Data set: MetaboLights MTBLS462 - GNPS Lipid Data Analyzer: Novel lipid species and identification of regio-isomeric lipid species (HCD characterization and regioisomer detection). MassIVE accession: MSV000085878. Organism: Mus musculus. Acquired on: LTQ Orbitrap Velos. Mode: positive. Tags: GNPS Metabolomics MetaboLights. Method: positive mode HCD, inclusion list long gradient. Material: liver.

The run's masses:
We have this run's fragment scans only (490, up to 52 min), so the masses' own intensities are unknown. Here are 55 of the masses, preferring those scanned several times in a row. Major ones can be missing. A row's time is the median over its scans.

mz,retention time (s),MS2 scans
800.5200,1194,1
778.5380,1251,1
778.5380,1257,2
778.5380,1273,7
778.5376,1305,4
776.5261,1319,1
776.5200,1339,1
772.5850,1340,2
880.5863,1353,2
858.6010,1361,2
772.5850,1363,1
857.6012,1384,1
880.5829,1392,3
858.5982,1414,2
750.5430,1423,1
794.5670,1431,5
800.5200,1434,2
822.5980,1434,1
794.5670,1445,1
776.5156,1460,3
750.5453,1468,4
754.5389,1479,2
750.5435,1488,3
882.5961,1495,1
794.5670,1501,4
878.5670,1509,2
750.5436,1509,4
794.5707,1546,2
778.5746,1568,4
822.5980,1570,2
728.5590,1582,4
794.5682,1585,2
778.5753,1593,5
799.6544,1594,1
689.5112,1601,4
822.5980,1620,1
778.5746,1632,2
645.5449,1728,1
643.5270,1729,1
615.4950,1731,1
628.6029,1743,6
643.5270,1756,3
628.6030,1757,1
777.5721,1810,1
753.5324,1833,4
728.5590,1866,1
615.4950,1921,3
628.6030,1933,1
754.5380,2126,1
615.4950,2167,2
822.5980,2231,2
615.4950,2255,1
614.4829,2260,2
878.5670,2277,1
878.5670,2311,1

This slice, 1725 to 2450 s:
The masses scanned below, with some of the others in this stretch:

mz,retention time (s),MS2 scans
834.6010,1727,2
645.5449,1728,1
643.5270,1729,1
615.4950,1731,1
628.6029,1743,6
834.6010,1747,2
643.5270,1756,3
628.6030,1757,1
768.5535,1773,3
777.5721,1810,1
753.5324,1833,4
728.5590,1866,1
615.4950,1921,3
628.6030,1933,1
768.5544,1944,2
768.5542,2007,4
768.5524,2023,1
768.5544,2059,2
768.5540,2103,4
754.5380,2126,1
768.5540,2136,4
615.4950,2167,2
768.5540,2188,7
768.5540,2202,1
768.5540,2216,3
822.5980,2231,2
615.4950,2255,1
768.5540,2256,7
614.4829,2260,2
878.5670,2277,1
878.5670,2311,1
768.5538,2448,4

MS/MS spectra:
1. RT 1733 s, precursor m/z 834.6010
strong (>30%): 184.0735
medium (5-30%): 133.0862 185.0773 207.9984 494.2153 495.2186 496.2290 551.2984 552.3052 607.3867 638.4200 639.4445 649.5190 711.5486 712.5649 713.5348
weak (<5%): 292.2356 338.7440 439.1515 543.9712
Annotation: C48H85NO8P+; most likely C48H84NO8P as [M+H]+. No structure assigned. (p = 0.98)

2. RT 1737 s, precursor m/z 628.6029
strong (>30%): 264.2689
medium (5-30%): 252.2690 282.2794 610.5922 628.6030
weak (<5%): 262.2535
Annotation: C42H78NO2+; most likely C42H79NO3 as [M+H-H2O]+. No structure assigned. (p = 0.96)

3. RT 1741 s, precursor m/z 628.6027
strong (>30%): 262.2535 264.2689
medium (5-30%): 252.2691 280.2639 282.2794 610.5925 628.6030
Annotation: C42H78NO2+; most likely C42H79NO3 as [M+H-H2O]+. No structure assigned. (p = 0.99) Class: Sphingolipids.

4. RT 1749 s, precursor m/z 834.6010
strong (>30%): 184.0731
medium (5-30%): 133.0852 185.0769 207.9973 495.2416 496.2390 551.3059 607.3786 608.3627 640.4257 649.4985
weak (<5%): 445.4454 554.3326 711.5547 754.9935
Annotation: C48H85NO8P+; most likely C48H84NO8P as [M+H]+. No structure assigned. (p = 0.98) Class: Glycerophospholipids.

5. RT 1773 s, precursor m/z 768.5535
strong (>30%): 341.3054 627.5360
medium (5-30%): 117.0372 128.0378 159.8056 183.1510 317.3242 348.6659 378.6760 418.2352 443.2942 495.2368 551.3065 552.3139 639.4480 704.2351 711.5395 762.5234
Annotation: Ion formula C43H79NO8P+; adduct and structure open. (p = 1.00) Class: Glycerophospholipids.

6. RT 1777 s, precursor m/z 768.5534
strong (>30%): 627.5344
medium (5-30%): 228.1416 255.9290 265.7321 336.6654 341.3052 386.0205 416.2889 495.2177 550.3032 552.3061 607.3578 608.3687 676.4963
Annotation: Ion formula C43H79NO8P+; adduct and structure open. (p = 1.00) Class: Glycerophospholipids.

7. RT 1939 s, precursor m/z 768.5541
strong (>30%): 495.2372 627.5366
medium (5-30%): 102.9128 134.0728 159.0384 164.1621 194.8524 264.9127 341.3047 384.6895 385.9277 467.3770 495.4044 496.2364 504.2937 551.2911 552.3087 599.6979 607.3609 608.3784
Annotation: C43H79NO8P+; most likely C43H78NO8P as [M+H]+. No structure assigned. (p = 0.92) Class: Glycerophospholipids.

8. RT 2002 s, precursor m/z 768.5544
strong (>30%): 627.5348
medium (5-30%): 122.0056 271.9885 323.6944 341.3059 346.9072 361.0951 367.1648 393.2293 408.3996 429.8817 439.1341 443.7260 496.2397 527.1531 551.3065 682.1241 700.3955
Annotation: Ion formula C43H79NO8P+; adduct and structure open. (p = 0.93) Class: Glycerophospholipids.

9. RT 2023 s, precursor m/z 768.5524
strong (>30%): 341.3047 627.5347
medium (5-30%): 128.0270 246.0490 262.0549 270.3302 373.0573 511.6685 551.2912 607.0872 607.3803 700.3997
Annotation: Ion formula C43H79NO8P+; adduct and structure open. (p = 1.00)

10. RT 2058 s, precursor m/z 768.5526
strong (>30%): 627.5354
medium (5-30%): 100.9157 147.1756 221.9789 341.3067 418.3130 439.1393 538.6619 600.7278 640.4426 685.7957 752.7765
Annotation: C43H79NO8P+; most likely C43H78NO8P as [M+H]+. No structure assigned. (p = 1.00) Class: Glycerophospholipids.

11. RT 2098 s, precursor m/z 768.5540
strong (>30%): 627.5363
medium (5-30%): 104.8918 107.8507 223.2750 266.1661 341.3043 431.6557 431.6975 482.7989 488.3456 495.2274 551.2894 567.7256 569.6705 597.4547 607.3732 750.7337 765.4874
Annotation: Ion formula C43H79NO8P+; adduct and structure open. (p = 0.99)

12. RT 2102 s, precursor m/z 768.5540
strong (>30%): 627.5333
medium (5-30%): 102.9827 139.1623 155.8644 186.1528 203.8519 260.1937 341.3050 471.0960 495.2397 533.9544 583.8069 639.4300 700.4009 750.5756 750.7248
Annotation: Ion formula C43H79NO8P+; adduct and structure open. (p = 0.92) Class: Glycerophospholipids.

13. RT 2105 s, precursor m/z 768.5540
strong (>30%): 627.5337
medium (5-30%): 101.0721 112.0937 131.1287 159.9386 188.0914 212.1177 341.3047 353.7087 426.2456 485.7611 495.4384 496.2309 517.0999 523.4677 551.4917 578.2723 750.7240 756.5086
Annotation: C43H79NO8P+; most likely C43H78NO8P as [M+H]+. No structure assigned. (p = 0.93)

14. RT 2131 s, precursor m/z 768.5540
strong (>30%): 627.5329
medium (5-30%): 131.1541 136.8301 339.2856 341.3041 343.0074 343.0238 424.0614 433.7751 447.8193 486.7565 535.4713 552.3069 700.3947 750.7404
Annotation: Ion formula C43H79NO8P+; adduct and structure open. (p = 1.00) Class: Glycerophospholipids.

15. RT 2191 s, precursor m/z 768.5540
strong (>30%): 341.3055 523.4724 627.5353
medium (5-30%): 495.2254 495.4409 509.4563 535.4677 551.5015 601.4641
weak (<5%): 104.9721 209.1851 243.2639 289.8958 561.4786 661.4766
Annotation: Ion formula C43H79NO8P+; adduct and structure open. (p = 1.00) Class: Glycerophospholipids.

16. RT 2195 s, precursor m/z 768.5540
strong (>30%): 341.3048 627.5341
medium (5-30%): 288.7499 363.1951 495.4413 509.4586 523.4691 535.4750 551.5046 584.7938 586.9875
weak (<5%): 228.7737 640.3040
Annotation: C43H79NO8P+; most likely C43H78NO8P as [M+H]+. No structure assigned. (p = 1.00) Class: Glycerophospholipids.

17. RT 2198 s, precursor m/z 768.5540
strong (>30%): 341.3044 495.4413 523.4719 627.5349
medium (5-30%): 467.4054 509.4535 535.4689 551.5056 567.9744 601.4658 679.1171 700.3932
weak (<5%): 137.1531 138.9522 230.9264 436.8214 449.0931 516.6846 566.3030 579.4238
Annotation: Ion formula C43H79NO8P+; adduct and structure open. (p = 1.00)

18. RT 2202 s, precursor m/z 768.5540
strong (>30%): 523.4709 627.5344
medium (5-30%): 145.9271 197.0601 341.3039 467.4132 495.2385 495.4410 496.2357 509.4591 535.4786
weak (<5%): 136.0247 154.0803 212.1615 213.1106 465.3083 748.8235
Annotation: Ion formula C43H79NO8P+; adduct and structure open. (p = 1.00) Class: Glycerophospholipids.

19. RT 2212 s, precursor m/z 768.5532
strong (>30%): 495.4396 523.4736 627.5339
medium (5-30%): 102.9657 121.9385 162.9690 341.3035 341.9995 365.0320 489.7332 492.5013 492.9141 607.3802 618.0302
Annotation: Ion formula C43H79NO8P+; adduct and structure open. (p = 1.00)

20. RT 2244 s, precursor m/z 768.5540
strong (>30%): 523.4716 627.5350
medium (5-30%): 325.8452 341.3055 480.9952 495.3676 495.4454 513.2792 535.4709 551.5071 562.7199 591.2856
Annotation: C43H79NO8P+; most likely C43H78NO8P as [M+H]+. No structure assigned. (p = 1.00)

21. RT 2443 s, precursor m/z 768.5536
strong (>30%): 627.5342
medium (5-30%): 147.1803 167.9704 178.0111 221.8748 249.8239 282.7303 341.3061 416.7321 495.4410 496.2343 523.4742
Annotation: Ion formula C43H79NO8P+; adduct and structure open. (p = 1.00) Class: Glycerophospholipids.

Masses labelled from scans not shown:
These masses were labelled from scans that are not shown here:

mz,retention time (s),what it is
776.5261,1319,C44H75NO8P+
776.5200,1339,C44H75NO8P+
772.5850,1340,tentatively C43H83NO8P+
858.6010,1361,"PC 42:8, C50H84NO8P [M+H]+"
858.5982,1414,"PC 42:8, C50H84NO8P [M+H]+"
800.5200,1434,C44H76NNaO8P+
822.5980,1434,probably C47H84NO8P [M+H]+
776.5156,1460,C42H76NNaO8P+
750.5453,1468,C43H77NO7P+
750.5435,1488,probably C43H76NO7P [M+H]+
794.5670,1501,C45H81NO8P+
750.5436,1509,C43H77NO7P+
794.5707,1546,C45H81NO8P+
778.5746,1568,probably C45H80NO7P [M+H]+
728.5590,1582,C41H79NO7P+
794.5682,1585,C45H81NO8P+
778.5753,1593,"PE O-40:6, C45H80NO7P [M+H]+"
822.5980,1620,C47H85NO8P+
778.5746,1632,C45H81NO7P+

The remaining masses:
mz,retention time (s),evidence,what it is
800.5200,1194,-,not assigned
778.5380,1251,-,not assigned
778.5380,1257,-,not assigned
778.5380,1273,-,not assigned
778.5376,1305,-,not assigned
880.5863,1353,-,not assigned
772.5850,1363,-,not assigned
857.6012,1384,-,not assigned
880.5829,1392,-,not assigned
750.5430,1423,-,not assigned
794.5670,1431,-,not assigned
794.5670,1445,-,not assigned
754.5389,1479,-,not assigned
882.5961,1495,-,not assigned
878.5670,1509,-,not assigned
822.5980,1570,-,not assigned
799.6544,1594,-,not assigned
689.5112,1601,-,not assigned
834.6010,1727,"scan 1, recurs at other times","probably C48H84NO8P [M+H]+ (perhaps background, or a peak's tail)"
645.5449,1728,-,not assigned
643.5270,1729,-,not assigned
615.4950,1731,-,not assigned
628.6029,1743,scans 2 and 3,probably C42H79NO3 [M+H-H2O]+
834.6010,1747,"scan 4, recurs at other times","probably C48H84NO8P [M+H]+ (perhaps background, or a peak's tail)"
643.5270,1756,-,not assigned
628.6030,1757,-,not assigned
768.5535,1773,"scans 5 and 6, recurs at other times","C43H79NO8P+ (perhaps background, or a peak's tail)"
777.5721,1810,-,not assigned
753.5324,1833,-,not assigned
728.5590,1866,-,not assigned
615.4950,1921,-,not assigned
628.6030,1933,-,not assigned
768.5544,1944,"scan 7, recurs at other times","probably C43H78NO8P [M+H]+ (perhaps background, or a peak's tail)"
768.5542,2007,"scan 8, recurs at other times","C43H79NO8P+ (perhaps background, or a peak's tail)"
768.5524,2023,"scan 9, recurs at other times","C43H79NO8P+ (perhaps background, or a peak's tail)"
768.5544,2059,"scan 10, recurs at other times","probably C43H78NO8P [M+H]+ (perhaps background, or a peak's tail)"
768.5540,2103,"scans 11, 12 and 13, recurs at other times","probably C43H78NO8P [M+H]+ (perhaps background, or a peak's tail)"
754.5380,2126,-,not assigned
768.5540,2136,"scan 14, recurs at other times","C43H79NO8P+ (perhaps background, or a peak's tail)"
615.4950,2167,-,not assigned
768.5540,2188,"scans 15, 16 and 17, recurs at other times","probably C43H78NO8P [M+H]+ (perhaps background, or a peak's tail)"
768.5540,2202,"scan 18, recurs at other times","C43H79NO8P+ (perhaps background, or a peak's tail)"
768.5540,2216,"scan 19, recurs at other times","C43H79NO8P+ (perhaps background, or a peak's tail)"
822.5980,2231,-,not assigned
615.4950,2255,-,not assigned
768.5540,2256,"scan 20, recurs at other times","probably C43H78NO8P [M+H]+ (perhaps background, or a peak's tail)"
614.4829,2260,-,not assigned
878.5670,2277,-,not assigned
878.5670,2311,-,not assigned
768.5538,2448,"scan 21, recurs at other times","C43H79NO8P+ (perhaps background, or a peak's tail)"